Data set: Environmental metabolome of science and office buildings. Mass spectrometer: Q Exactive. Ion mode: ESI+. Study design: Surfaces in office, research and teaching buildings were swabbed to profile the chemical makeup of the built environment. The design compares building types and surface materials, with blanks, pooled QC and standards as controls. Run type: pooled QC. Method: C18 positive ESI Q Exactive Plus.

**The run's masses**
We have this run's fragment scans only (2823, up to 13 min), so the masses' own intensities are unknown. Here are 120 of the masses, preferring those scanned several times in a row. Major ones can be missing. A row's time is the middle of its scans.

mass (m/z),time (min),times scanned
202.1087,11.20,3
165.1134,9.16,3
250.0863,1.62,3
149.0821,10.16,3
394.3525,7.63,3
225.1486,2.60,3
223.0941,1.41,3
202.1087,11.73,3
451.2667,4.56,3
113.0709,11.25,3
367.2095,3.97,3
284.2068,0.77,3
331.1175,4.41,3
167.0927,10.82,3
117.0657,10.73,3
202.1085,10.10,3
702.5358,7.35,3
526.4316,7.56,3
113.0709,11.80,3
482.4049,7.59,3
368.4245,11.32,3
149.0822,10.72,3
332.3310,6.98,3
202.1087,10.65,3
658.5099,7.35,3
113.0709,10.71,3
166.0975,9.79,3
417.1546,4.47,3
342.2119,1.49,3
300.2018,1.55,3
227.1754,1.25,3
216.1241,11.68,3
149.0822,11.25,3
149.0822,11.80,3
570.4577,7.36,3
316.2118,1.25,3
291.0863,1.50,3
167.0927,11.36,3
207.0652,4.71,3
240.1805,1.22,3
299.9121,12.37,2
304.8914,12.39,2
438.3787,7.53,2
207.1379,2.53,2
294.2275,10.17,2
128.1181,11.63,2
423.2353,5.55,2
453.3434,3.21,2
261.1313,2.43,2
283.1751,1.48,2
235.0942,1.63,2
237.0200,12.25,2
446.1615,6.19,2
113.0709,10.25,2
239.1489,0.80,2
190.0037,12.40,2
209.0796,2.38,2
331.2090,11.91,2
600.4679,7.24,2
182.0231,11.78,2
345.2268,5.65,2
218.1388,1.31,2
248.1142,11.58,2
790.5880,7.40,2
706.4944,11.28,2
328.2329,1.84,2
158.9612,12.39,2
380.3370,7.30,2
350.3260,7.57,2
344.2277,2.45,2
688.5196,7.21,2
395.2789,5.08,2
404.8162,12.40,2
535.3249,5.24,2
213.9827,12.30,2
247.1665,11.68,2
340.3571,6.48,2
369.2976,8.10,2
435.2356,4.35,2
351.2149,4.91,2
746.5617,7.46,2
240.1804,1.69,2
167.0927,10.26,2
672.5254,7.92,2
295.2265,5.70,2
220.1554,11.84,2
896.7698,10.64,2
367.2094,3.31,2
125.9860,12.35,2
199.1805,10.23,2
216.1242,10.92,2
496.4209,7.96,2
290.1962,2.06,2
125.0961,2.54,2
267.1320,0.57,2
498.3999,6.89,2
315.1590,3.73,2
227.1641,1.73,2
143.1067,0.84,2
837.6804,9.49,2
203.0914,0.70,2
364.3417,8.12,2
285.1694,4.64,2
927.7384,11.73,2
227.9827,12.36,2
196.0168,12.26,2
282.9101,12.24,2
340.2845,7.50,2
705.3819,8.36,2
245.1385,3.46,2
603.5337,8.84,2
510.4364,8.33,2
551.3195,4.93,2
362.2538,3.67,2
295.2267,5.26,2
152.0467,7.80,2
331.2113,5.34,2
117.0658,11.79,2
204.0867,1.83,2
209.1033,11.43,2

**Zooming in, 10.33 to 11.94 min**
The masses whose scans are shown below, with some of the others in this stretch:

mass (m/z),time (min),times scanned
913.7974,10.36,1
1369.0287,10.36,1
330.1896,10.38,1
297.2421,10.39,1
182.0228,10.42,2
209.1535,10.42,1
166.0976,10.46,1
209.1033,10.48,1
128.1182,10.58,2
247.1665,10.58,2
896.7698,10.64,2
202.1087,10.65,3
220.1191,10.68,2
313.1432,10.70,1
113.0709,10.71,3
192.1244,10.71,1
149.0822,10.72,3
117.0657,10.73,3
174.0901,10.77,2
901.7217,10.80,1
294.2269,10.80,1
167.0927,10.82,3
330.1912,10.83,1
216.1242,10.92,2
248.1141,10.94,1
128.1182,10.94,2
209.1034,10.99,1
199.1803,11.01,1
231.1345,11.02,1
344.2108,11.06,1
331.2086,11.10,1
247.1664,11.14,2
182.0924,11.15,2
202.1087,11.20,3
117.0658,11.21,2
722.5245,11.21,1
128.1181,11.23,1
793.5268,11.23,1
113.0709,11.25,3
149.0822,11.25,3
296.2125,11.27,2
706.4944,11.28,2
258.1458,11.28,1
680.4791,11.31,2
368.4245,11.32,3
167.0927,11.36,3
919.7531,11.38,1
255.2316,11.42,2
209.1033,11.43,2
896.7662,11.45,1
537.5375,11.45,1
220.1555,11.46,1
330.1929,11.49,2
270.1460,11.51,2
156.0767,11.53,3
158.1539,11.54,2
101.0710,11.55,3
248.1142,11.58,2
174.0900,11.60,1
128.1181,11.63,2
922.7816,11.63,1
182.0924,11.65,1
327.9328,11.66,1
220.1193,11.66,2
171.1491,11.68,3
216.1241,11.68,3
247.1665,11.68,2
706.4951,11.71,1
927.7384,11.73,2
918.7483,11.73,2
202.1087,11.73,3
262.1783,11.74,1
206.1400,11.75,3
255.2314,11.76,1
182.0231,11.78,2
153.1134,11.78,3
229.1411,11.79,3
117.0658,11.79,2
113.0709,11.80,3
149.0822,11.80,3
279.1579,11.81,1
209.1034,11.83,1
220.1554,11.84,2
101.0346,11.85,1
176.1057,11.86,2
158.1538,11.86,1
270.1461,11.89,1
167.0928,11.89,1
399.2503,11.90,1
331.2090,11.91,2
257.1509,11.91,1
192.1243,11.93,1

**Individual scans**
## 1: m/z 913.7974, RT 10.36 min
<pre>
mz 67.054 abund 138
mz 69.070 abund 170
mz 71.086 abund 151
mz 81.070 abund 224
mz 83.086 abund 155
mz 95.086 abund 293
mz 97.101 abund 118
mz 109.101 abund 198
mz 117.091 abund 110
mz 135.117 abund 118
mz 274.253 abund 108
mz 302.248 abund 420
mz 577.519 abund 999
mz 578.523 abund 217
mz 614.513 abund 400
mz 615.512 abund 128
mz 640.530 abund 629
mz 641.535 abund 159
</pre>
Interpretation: By mass alone: 135.117 C10H15+, 117.091 C6H13O2+, 109.101 C8H13+, 97.101 C7H13+, 95.086 C7H11+, 83.086 C6H11+, 81.070 C6H9+, 71.086 C5H11+, 69.070 C5H9+, 67.054 C5H7+.

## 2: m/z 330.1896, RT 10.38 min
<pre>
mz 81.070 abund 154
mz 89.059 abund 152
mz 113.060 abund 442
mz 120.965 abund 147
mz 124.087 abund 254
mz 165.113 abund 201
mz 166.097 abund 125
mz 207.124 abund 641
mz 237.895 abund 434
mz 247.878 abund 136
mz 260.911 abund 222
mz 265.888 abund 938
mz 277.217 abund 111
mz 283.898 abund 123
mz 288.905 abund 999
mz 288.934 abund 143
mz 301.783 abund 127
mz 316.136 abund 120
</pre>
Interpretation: By mass alone: 166.097 C8H12N3O+, 165.113 C8H13N4+, 124.087 C6H10N3+, 113.060 C6H9O2+, 89.059 C4H9O2+, 81.070 C6H9+. Possible markers: 89.059 (polyethylene glycol unit).

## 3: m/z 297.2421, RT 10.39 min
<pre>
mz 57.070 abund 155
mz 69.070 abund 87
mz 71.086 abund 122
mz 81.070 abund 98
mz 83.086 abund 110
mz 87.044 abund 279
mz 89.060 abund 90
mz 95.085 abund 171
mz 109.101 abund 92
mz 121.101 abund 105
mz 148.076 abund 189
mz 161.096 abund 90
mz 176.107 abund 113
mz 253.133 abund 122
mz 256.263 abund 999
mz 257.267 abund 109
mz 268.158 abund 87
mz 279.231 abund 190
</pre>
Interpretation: The ion is C18H33O3+.

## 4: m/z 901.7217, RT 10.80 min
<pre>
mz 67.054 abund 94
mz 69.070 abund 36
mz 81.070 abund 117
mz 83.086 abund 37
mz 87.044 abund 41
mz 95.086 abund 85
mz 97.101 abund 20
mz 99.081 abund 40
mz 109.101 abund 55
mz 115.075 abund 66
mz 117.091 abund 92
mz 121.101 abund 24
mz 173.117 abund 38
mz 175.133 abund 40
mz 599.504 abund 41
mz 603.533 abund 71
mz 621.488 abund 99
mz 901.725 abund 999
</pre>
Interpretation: By mass alone: 173.117 C9H17O3+, 121.101 C9H13+, 117.091 C6H13O2+, 115.075 C6H11O2+, 109.101 C8H13+, 99.081 C6H11O+, 97.101 C7H13+, 95.086 C7H11+, 87.044 C4H7O2+, 83.086 C6H11+, 81.070 C6H9+, 69.070 C5H9+, 67.054 C5H7+.

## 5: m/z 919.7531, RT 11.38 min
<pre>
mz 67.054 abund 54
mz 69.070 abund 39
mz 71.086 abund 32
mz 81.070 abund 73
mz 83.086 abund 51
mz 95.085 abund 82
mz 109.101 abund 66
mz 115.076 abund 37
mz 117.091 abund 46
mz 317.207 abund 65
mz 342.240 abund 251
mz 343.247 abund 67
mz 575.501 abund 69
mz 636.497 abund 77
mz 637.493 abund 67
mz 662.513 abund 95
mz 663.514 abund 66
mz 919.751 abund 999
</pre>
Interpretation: By mass alone: 117.091 C6H13O2+, 115.076 C6H11O2+, 109.101 C8H13+, 95.085 C7H11+, 83.086 C6H11+, 81.070 C6H9+, 71.086 C5H11+, 69.070 C5H9+, 67.054 C5H7+.

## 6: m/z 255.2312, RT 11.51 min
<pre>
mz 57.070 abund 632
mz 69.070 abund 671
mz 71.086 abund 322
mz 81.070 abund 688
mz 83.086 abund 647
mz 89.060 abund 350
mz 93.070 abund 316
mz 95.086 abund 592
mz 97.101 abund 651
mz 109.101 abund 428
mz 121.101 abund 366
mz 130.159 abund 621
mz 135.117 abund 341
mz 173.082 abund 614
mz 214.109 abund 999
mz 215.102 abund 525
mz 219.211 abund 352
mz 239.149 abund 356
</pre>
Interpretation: The ion is C16H31O2+.
Fragment ions: m/z 57.070 C4H9+; m/z 69.070 C5H9+; m/z 71.086 C5H11+; m/z 81.070 C6H9+; m/z 83.086 C6H11+; m/z 93.070 C7H9+; m/z 95.086 C7H11+; m/z 97.101 C7H13+; m/z 109.101 C8H13+; m/z 121.101 C9H13+; m/z 135.117 C10H15+; m/z 219.211 C16H27+ (2 H2O lost)

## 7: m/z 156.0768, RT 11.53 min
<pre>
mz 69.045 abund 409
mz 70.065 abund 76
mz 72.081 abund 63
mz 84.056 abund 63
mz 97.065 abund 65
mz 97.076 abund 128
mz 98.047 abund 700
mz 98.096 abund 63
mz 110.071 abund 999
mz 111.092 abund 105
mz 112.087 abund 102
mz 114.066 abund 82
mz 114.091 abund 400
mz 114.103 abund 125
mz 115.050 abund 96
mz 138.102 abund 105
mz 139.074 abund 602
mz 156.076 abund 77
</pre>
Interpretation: [M+H]+ of C6H9N3O2, probably histidine, NC(Cc1c[nH]cn1)C(=O)O.
Fragment ions: m/z 69.045 C3H5N2+ (C3H5NO2 lost); m/z 70.065 C4H8N+ (C2H2N2O2 lost); m/z 72.081 C4H10N+ (C2N2O2 lost); m/z 84.056 C3H6N3+ (C3H4O2 lost); m/z 97.076 C5H9N2+ (CHNO2 lost); m/z 110.071 C5H8N3+ histidine immonium; m/z 112.087 C5H10N3+ (CO2 lost); m/z 114.066 C4H8N3O+ (C2H2O lost); m/z 115.050 C4H7N2O2+ (C2H3N lost); m/z 139.074 C6H9N3O+•; m/z 156.076 C6H10N3O2+ (precursor)
Structure candidates for C6H9N3O2 [M+H]+, most likely first: histidine, NC(Cc1c[nH]cn1)C(=O)O (76%); something else (24%)

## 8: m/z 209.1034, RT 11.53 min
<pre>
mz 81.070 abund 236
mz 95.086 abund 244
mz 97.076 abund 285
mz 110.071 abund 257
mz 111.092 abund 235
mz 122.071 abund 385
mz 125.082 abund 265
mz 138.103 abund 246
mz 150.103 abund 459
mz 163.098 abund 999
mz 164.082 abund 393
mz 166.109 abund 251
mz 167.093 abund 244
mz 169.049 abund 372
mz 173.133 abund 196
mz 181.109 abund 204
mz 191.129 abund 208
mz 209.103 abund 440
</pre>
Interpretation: Best ion formula, uncertain: C9H13N4O2+. This scan alone may not settle the call.
Fragment ions: m/z 81.070 C6H9+; m/z 95.086 C7H11+; m/z 97.076 C5H9N2+; m/z 110.071 C5H8N3+ (C4H5NO2 lost); m/z 111.092 C6H11N2+ (C3H2N2O2 lost); m/z 122.071 C6H8N3+ (C3H5NO2 lost); m/z 125.082 C5H9N4+ (C4H4O2 lost); m/z 138.103 C7H12N3+ (C2HNO2 lost); m/z 150.103 C8H12N3+ (CHNO2 lost); m/z 163.098 C8H11N4+ (CH2O2 lost); m/z 164.082 C8H10N3O+ (CH3NO lost); m/z 167.093 C7H11N4O+ (C2H2O lost); m/z 181.109 C8H13N4O+ (CO lost); m/z 209.103 C9H13N4O2+ (precursor)

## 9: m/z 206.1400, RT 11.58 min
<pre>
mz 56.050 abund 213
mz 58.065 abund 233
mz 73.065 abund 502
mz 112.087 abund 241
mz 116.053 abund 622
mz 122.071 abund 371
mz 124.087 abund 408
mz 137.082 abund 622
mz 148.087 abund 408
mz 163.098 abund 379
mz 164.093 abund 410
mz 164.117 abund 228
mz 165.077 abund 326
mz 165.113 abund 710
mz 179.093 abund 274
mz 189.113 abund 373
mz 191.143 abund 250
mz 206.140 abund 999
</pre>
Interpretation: The ion is C10H16N5+. This scan alone may not settle the call.
Fragment ions: m/z 56.050 C3H6N+; m/z 58.065 C3H8N+; m/z 112.087 C5H10N3+ (C5H6N2 lost); m/z 122.071 C6H8N3+ (C4H8N2 lost); m/z 124.087 C6H10N3+ (C4H6N2 lost); m/z 137.082 C6H9N4+ (C4H7N lost); m/z 148.087 C8H10N3+ (C2H6N2 lost); m/z 163.098 C8H11N4+ (C2H5N lost); m/z 164.093 C7H10N5+ (C3H6 lost); m/z 165.113 C8H13N4+ (C2H3N lost); m/z 189.113 C10H13N4+ (NH3 lost); m/z 206.140 C10H16N5+ (precursor)

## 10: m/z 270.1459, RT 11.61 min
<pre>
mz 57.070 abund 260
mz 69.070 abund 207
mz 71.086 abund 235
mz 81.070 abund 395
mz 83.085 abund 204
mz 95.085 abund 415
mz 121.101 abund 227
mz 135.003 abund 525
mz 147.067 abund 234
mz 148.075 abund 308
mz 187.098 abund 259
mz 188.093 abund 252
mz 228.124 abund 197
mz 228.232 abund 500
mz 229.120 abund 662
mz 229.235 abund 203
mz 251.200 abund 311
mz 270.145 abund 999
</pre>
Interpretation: By mass alone: 147.067 C7H7N4+, 121.101 C9H13+, 95.085 C7H11+, 83.085 C6H11+, 81.070 C6H9+, 71.086 C5H11+, 69.070 C5H9+, 57.070 C4H9+.

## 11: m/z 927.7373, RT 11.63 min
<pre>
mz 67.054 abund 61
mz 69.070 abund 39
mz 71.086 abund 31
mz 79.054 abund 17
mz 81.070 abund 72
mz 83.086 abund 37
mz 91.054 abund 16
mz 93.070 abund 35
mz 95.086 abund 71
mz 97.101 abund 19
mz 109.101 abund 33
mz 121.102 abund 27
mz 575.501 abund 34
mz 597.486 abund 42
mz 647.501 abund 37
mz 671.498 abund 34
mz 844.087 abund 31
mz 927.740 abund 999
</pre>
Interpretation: Best ion formula, uncertain: C59H100NaO6+.
Fragment ions: m/z 67.054 C5H7+; m/z 69.070 C5H9+; m/z 71.086 C5H11+; m/z 79.054 C6H7+; m/z 81.070 C6H9+; m/z 83.086 C6H11+; m/z 91.054 C7H7+; m/z 93.070 C7H9+; m/z 95.086 C7H11+; m/z 97.101 C7H13+; m/z 109.101 C8H13+; m/z 121.102 C9H13+; m/z 927.740 C59H100NaO6+ (precursor)

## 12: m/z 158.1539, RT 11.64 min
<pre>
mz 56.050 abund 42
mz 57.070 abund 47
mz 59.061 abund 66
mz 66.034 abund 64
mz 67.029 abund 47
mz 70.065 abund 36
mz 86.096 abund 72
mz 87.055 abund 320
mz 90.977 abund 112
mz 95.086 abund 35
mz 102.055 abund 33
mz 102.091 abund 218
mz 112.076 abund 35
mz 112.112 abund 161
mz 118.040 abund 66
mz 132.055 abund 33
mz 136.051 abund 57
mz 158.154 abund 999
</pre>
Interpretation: Ion C9H20NO+, likely [M+H]+ of C9H19NO; structure open.

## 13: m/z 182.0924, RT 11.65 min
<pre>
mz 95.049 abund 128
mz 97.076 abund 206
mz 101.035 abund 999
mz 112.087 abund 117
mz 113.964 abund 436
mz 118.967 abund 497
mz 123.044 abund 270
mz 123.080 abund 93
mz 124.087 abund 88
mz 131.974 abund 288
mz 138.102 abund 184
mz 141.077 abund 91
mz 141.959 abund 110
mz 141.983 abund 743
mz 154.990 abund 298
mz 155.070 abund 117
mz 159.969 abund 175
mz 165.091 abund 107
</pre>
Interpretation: Best ion formula, uncertain: C8H12N3O2+. This spectrum alone may not be enough to confirm it. Some main peaks are unassigned, so the spectrum may be mixed.

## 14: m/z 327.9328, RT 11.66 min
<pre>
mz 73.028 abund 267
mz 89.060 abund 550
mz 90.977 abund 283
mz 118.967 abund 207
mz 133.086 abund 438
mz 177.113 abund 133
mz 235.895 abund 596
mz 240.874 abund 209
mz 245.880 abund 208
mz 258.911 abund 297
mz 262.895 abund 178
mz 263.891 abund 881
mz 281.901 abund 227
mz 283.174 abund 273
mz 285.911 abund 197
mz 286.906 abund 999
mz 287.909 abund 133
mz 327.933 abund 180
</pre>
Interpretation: Likely inorganic or metal-containing ion.

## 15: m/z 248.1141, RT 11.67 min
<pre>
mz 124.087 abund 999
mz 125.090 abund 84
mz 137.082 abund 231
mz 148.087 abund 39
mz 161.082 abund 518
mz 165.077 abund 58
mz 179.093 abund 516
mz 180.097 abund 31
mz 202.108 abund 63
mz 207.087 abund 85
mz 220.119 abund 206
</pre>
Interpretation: Best ion formula, uncertain: C11H14N5O2+.
Fragment ions: m/z 124.087 C6H10N3+; m/z 137.082 C6H9N4+; m/z 161.082 C8H9N4+ (C3H5NO2 lost); m/z 165.077 C7H9N4O+ (C4H5NO lost); m/z 179.093 C8H11N4O+ (C3H3NO lost); m/z 202.108 C10H12N5+ (CH2O2 lost); m/z 207.087 C9H11N4O2+ (C2H3N lost); m/z 220.119 C10H14N5O+ (CO lost)

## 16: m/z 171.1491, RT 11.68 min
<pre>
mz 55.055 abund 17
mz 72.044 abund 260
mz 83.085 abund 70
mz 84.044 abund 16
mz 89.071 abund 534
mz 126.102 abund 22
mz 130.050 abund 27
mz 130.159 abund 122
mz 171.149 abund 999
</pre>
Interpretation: Ion C9H19N2O+, likely [M+H]+ of C9H18N2O; structure open.
Fragment ions: m/z 72.044 C3H6NO+ (C6H13N lost); m/z 83.085 C6H11+ (C3H8N2O lost); m/z 89.071 C3H9N2O+ (C6H10 lost); m/z 171.149 C9H19N2O+ (precursor)
Structure candidates for C9H18N2O [M+H]+, most likely first: 3-Cyclohexyl-1,1-dimethylurea, CN(C)C(=O)NC1CCCCC1 (25%); something else (75%)

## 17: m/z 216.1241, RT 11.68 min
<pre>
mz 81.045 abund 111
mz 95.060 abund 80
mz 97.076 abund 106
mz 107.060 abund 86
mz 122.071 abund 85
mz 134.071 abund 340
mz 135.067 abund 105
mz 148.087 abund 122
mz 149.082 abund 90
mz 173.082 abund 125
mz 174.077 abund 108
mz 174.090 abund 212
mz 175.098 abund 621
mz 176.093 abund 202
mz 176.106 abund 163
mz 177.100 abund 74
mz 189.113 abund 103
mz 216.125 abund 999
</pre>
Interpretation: The ion is C11H14N5+. This scan alone may not settle the call.
Fragment ions: m/z 81.045 C4H5N2+; m/z 95.060 C5H7N2+; m/z 97.076 C5H9N2+; m/z 107.060 C6H7N2+; m/z 122.071 C6H8N3+ (C5H6N2 lost); m/z 134.071 C7H8N3+ (C4H6N2 lost); m/z 135.067 C6H7N4+ (C5H7N lost); m/z 148.087 C8H10N3+ (C3H4N2 lost); m/z 149.082 C7H9N4+ (C4H5N lost); m/z 173.082 C9H9N4+ (C2H5N lost); m/z 174.077 C8H8N5+ (C3H6 lost); m/z 174.090 C9H10N4+•; m/z 175.098 C9H11N4+ (C2H3N lost); m/z 176.093 C8H10N5+ (C3H4 lost); m/z 176.106 C9H12N4+•; m/z 189.113 C10H13N4+ (HCN lost); m/z 216.125 C11H14N5+ (precursor)

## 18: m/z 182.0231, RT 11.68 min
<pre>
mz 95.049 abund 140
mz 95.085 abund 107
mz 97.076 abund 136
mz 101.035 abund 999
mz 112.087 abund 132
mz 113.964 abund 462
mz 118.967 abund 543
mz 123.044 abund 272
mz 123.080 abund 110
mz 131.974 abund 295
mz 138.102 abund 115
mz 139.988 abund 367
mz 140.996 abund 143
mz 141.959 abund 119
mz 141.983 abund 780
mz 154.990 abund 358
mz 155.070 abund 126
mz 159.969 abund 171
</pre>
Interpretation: By mass alone: 101.035 C3H5N2O2+.

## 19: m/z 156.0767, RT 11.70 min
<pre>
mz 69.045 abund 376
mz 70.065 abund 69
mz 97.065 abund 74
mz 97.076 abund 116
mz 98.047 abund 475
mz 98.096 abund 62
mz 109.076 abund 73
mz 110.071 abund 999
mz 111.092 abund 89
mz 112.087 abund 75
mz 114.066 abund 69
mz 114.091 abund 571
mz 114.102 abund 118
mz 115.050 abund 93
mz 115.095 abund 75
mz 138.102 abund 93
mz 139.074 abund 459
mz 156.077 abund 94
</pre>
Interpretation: [M+H]+ of C6H9N3O2; best candidate, uncertain: histidine, NC(Cc1c[nH]cn1)C(=O)O.
Fragment ions: m/z 69.045 C3H5N2+ (C3H5NO2 lost); m/z 70.065 C4H8N+ (C2H2N2O2 lost); m/z 97.076 C5H9N2+ (CHNO2 lost); m/z 110.071 C5H8N3+ (CH2O2 lost); m/z 112.087 C5H10N3+ (CO2 lost); m/z 114.066 C4H8N3O+ (C2H2O lost); m/z 115.050 C4H7N2O2+ (C2H3N lost); m/z 139.074 C6H9N3O+•; m/z 156.077 C6H10N3O2+ (precursor)
Structure candidates for C6H9N3O2 [M+H]+, most likely first: histidine, NC(Cc1c[nH]cn1)C(=O)O (56%); something else (44%)

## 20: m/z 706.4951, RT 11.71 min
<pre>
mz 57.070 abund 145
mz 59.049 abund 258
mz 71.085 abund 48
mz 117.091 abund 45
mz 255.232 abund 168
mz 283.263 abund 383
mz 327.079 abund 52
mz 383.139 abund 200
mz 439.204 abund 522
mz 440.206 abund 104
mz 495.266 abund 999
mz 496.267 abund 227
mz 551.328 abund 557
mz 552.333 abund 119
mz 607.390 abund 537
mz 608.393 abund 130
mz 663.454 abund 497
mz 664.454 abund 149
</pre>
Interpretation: By mass alone: 59.049 C3H7O+, 57.070 C4H9+.

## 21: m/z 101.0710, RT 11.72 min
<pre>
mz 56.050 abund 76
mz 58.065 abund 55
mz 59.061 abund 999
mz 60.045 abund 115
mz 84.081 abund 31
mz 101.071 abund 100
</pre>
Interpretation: Ion C4H9N2O+, likely [M+H]+ of C4H8N2O; structure open.
Fragment ions: m/z 56.050 C3H6N+ (CH3NO lost); m/z 58.065 C3H8N+ (HNCO lost); m/z 59.061 C2H7N2+ (C2H2O lost); m/z 60.045 C2H6NO+ (C2H3N lost); m/z 101.071 C4H9N2O+ (precursor)

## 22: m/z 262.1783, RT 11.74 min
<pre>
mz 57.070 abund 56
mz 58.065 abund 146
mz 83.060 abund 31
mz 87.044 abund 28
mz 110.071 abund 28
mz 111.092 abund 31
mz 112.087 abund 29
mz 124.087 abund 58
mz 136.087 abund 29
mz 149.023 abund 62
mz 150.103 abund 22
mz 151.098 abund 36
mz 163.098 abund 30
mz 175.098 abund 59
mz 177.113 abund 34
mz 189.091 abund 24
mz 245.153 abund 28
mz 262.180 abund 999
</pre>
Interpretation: By mass alone: 163.098 C8H11N4+, 151.098 C7H11N4+, 112.087 C5H10N3+, 111.092 C6H11N2+, 87.044 C4H7O2+, 83.060 C4H7N2+, 58.065 C3H8N+, 57.070 C4H9+.

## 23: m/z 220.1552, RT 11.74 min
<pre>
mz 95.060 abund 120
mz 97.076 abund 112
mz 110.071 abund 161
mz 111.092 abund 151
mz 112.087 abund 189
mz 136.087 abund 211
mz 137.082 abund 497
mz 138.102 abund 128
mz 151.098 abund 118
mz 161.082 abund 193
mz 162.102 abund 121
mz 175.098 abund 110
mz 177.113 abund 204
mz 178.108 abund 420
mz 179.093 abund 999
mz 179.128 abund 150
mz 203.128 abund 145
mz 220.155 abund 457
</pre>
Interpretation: Best ion formula, uncertain: C11H18N5+.
Fragment ions: m/z 95.060 C5H7N2+; m/z 97.076 C5H9N2+; m/z 110.071 C5H8N3+; m/z 111.092 C6H11N2+; m/z 112.087 C5H10N3+; m/z 136.087 C7H10N3+ (C4H8N2 lost); m/z 137.082 C6H9N4+ (C5H9N lost); m/z 138.102 C7H12N3+ (C4H6N2 lost); m/z 151.098 C7H11N4+ (C4H7N lost); m/z 161.082 C8H9N4+ (C3H9N lost); m/z 162.102 C9H12N3+ (C2H6N2 lost); m/z 175.098 C9H11N4+ (C2H7N lost); m/z 178.108 C8H12N5+ (C3H6 lost); m/z 220.155 C11H18N5+ (precursor)

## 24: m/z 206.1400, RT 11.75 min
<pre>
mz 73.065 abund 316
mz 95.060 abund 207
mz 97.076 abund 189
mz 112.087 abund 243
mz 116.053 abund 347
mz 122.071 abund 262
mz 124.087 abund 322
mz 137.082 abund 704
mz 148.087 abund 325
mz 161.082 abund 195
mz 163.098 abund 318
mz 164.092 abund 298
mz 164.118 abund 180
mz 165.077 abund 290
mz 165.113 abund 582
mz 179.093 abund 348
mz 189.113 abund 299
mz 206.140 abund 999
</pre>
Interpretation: Best ion formula, uncertain: C10H16N5+. This scan alone may not settle the call.
Fragment ions: m/z 95.060 C5H7N2+; m/z 97.076 C5H9N2+; m/z 112.087 C5H10N3+ (C5H6N2 lost); m/z 122.071 C6H8N3+ (C4H8N2 lost); m/z 124.087 C6H10N3+ (C4H6N2 lost); m/z 137.082 C6H9N4+ (C4H7N lost); m/z 148.087 C8H10N3+ (C2H6N2 lost); m/z 161.082 C8H9N4+ (C2H7N lost); m/z 163.098 C8H11N4+ (C2H5N lost); m/z 164.092 C7H10N5+ (C3H6 lost); m/z 164.118 C9H14N3+ (CH2N2 lost); m/z 165.113 C8H13N4+ (C2H3N lost); m/z 189.113 C10H13N4+ (NH3 lost); m/z 206.140 C10H16N5+ (precursor)

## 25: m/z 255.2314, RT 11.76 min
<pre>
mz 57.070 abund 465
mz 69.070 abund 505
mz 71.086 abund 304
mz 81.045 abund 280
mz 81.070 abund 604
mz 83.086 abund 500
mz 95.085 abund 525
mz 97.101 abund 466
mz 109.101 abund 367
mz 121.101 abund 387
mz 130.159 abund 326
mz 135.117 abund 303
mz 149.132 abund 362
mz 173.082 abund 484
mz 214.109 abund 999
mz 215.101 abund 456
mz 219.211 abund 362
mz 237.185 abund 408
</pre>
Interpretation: The ion is C16H31O2+.
Fragment ions: m/z 57.070 C4H9+; m/z 69.070 C5H9+; m/z 71.086 C5H11+; m/z 81.070 C6H9+; m/z 83.086 C6H11+; m/z 95.085 C7H11+; m/z 97.101 C7H13+; m/z 109.101 C8H13+; m/z 121.101 C9H13+; m/z 135.117 C10H15+; m/z 219.211 C16H27+ (2 H2O lost)

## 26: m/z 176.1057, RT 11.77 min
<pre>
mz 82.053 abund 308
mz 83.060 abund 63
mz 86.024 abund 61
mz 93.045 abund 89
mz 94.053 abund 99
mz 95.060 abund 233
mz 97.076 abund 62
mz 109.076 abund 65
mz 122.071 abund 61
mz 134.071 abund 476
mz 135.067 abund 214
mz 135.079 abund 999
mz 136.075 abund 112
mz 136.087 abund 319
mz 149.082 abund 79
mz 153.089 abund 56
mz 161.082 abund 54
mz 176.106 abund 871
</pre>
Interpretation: By mass alone: 161.082 C8H9N4+, 149.082 C7H9N4+, 136.087 C7H10N3+, 135.067 C6H7N4+, 134.071 C7H8N3+, 122.071 C6H8N3+, 109.076 C6H9N2+.

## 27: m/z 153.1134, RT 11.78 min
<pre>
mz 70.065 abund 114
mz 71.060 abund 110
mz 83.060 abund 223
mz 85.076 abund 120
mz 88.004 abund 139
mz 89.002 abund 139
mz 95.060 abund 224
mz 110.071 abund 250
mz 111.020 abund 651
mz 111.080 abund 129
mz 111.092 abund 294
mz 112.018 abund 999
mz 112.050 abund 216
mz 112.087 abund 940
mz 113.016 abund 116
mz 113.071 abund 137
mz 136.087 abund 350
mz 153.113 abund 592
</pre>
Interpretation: The ion is C7H13N4+.
Fragment ions: m/z 70.065 C4H8N+ (C3H5N3 lost); m/z 71.060 C3H7N2+ (C4H6N2 lost); m/z 83.060 C4H7N2+ (C3H6N2 lost); m/z 85.076 C4H9N2+ (C3H4N2 lost); m/z 95.060 C5H7N2+ (C2H6N2 lost); m/z 110.071 C5H8N3+ (C2H5N lost); m/z 111.092 C6H11N2+ (CH2N2 lost); m/z 112.087 C5H10N3+ (C2H3N lost); m/z 136.087 C7H10N3+ (NH3 lost); m/z 153.113 C7H13N4+ (precursor)

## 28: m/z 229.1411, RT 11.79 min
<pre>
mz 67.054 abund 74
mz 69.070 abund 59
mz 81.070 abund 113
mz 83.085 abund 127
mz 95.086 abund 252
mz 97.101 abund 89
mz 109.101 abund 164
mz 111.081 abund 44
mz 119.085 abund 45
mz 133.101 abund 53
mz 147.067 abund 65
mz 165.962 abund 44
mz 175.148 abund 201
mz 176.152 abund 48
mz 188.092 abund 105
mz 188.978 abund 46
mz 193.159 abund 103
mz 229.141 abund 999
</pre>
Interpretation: Unknown.

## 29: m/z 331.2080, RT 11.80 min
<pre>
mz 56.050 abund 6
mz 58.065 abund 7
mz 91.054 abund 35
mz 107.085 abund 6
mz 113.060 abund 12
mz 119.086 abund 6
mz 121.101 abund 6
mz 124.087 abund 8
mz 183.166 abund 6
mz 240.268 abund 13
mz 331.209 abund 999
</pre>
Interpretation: By mass alone: 124.087 C6H10N3+, 121.101 C9H13+, 119.086 C9H11+, 113.060 C6H9O2+, 107.085 C8H11+, 91.054 C7H7+, 58.065 C3H8N+, 56.050 C3H6N+. Possible markers: 91.054 (benzyl or tropylium).

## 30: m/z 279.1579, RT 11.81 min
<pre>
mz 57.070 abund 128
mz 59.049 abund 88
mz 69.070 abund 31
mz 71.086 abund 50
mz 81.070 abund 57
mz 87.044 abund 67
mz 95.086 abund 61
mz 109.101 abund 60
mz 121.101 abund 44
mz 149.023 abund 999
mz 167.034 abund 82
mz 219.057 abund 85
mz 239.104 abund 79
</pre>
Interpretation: Ion C16H23O4+, likely [M+H]+ of C16H22O4; structure open. This scan alone may not settle the call.
Fragment ions: m/z 57.070 C4H9+; m/z 59.049 C3H7O+; m/z 71.086 C5H11+; m/z 81.070 C6H9+; m/z 87.044 C4H7O2+; m/z 95.086 C7H11+; m/z 109.101 C8H13+; m/z 121.101 C9H13+; m/z 149.023 C8H5O3+; m/z 167.034 C8H7O4+
Structure candidates for C16H22O4 [M+H]+, most likely first: Octyl hydrogen phthalate, CCCCCCCCOC(=O)c1ccccc1C(=O)O (20%); Diisobutyl phthalate, CC(C)COC(=O)c1ccccc1C(=O)OCC(C)C (6%); MEHP, CCCCC(CC)COC(=O)c1ccccc1C(=O)O (5%); Dibutyl phthalate, CCCCOC(=O)c1ccccc1C(=O)OCCCC (4%); something else (65%)

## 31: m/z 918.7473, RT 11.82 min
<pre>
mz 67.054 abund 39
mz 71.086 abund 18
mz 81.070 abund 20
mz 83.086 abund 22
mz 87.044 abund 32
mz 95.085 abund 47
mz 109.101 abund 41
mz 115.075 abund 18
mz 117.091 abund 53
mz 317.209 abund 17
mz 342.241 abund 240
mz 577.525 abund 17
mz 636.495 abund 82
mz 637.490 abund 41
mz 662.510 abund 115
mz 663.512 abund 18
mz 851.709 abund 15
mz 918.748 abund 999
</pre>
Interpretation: By mass alone: 117.091 C6H13O2+, 115.075 C6H11O2+, 109.101 C8H13+, 95.085 C7H11+, 87.044 C4H7O2+, 83.086 C6H11+, 81.070 C6H9+, 71.086 C5H11+, 67.054 C5H7+.

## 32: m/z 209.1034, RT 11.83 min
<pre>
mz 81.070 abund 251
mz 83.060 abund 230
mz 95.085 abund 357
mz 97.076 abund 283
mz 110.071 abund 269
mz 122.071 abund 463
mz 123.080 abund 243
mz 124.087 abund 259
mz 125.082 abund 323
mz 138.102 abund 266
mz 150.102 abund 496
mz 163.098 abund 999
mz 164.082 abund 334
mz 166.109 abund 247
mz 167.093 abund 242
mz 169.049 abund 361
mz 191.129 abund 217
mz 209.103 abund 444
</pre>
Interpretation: Best ion formula, uncertain: C9H13N4O2+.
Fragment ions: m/z 81.070 C6H9+; m/z 83.060 C4H7N2+; m/z 95.085 C7H11+; m/z 97.076 C5H9N2+; m/z 110.071 C5H8N3+ (C4H5NO2 lost); m/z 122.071 C6H8N3+ (C3H5NO2 lost); m/z 124.087 C6H10N3+ (C3H3NO2 lost); m/z 125.082 C5H9N4+ (C4H4O2 lost); m/z 138.102 C7H12N3+ (C2HNO2 lost); m/z 150.102 C8H12N3+ (CHNO2 lost); m/z 163.098 C8H11N4+ (CH2O2 lost); m/z 164.082 C8H10N3O+ (CH3NO lost); m/z 167.093 C7H11N4O+ (C2H2O lost); m/z 209.103 C9H13N4O2+ (precursor)

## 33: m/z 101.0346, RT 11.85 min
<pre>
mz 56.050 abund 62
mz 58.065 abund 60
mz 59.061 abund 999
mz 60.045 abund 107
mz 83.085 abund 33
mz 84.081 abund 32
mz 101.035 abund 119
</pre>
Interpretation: Ion C3H5N2O2+, likely [M+H]+ of C3H4N2O2; structure open. Some main peaks are unassigned, so the spectrum may be mixed.

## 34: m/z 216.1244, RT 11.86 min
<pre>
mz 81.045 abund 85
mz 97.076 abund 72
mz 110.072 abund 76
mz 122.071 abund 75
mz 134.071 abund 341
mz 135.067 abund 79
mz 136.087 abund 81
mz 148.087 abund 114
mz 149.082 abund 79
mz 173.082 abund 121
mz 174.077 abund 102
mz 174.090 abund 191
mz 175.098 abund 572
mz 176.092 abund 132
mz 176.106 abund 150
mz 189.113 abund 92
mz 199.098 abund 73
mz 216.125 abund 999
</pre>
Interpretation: The ion is C11H14N5+. This scan alone may not settle the call.
Fragment ions: m/z 81.045 C4H5N2+; m/z 97.076 C5H9N2+; m/z 110.072 C5H8N3+; m/z 122.071 C6H8N3+ (C5H6N2 lost); m/z 134.071 C7H8N3+ (C4H6N2 lost); m/z 135.067 C6H7N4+ (C5H7N lost); m/z 136.087 C7H10N3+ (C4H4N2 lost); m/z 148.087 C8H10N3+ (C3H4N2 lost); m/z 149.082 C7H9N4+ (C4H5N lost); m/z 173.082 C9H9N4+ (C2H5N lost); m/z 174.077 C8H8N5+ (C3H6 lost); m/z 174.090 C9H10N4+•; m/z 175.098 C9H11N4+ (C2H3N lost); m/z 176.106 C9H12N4+•; m/z 189.113 C10H13N4+ (HCN lost); m/z 199.098 C11H11N4+ (NH3 lost); m/z 216.125 C11H14N5+ (precursor)

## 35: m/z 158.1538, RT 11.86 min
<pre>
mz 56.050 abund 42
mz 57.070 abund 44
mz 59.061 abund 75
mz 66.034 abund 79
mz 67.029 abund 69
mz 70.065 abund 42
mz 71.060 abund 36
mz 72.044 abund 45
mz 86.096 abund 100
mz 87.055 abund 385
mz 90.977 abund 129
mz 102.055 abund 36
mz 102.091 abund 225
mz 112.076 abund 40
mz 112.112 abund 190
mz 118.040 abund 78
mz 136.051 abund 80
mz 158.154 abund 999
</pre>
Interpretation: Ion C9H20NO+, likely [M+H]+ of C9H19NO; structure open.

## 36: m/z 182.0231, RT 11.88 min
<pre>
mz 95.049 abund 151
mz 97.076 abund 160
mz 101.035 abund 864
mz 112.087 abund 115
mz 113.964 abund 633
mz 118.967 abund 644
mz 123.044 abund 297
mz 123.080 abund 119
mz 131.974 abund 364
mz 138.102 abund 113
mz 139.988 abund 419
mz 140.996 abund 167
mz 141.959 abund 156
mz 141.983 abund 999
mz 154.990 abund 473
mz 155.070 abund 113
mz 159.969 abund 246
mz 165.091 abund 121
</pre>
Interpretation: By mass alone: 101.035 C3H5N2O2+.

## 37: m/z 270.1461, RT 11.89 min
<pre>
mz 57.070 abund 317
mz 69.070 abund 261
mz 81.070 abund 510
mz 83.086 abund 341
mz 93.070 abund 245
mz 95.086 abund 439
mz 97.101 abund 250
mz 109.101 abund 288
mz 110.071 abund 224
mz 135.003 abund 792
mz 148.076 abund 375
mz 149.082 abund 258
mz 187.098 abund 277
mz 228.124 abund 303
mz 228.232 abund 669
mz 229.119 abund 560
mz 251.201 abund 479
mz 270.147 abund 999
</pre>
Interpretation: By mass alone: 149.082 C7H9N4+, 110.071 C5H8N3+, 109.101 C8H13+, 97.101 C7H13+, 95.086 C7H11+, 93.070 C7H9+, 83.086 C6H11+, 81.070 C6H9+, 69.070 C5H9+, 57.070 C4H9+. Possible markers: 110.071 (histidine immonium).

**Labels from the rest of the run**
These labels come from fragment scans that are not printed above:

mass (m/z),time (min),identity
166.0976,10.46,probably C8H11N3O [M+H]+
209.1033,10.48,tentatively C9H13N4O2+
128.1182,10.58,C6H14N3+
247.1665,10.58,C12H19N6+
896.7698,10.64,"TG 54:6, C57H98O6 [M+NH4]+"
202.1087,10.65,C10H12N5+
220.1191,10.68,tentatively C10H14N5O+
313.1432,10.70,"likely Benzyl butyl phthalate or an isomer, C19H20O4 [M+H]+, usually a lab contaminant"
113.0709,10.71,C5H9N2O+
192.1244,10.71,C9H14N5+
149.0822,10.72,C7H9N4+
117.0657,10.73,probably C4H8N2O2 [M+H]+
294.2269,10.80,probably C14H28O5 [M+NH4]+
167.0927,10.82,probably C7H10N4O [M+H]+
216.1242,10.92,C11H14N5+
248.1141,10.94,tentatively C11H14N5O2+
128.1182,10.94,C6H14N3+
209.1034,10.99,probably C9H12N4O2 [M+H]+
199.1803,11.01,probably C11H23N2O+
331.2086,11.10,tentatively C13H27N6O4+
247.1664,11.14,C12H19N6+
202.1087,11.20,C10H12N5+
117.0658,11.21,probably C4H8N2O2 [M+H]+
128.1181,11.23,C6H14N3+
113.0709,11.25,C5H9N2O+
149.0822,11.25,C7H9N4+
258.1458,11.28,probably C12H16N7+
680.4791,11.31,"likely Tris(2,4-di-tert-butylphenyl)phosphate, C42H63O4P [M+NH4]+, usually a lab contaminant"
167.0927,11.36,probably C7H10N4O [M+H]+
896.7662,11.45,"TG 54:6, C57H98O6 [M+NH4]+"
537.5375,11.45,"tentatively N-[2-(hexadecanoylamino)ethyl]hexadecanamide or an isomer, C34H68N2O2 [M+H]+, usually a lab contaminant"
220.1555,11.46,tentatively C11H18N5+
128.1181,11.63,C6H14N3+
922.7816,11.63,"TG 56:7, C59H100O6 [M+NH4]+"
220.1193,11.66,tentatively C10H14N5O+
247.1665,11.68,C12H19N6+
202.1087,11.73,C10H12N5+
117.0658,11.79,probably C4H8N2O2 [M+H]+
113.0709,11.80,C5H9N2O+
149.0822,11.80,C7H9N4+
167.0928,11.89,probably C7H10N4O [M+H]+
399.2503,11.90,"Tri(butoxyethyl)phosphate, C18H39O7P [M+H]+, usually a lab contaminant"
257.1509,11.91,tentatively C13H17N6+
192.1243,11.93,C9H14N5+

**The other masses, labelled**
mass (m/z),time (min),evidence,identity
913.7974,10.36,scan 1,unassigned
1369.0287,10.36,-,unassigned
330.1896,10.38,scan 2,unassigned
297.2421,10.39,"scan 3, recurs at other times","probably C18H33O3+ (perhaps background, or a peak's tail)"
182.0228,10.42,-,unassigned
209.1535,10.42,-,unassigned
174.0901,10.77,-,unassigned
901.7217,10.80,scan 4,unassigned
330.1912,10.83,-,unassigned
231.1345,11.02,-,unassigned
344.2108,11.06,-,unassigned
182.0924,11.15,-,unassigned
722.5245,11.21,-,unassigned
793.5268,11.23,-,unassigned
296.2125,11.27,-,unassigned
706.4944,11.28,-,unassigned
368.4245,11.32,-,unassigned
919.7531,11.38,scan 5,unassigned
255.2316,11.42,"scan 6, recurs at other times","C16H31O2+ (perhaps background, or a peak's tail)"
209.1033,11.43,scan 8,tentatively C9H13N4O2+
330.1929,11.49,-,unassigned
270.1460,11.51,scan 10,unassigned
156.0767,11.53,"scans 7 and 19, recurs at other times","likely histidine, C6H9N3O2 [M+H]+ (perhaps background, or a peak's tail)"
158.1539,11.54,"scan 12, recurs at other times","probably C9H19NO [M+H]+ (perhaps background, or a peak's tail)"
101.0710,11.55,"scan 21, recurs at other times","probably C4H8N2O [M+H]+ (perhaps background, or a peak's tail)"
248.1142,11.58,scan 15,tentatively C11H14N5O2+
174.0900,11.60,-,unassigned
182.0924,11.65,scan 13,tentatively C8H12N3O2+ (the spectrum may be mixed)
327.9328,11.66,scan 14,probably an inorganic or metal-containing ion
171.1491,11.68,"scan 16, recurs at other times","probably C9H18N2O [M+H]+ (perhaps background, or a peak's tail)"
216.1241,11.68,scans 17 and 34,probably C11H14N5+
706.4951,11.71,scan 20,unassigned
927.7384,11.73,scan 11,tentatively C59H100NaO6+
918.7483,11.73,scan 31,unassigned
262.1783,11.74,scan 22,unassigned
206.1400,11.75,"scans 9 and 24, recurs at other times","probably C10H16N5+ (perhaps background, or a peak's tail)"
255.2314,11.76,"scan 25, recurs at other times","C16H31O2+ (perhaps background, or a peak's tail)"
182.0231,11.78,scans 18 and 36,unassigned
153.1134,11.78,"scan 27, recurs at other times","C7H13N4+ (perhaps background, or a peak's tail)"
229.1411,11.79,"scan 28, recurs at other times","unassigned (perhaps background, or a peak's tail)"
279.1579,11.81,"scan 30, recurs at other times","probably C16H22O4 [M+H]+ (perhaps background, or a peak's tail)"
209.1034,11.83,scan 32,tentatively C9H13N4O2+
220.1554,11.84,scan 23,tentatively C11H18N5+
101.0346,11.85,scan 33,probably C3H4N2O2 [M+H]+ (the spectrum may be mixed)
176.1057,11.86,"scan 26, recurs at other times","unassigned (perhaps background, or a peak's tail)"
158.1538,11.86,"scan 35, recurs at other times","probably C9H19NO [M+H]+ (perhaps background, or a peak's tail)"
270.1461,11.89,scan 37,unassigned
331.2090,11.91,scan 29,unassigned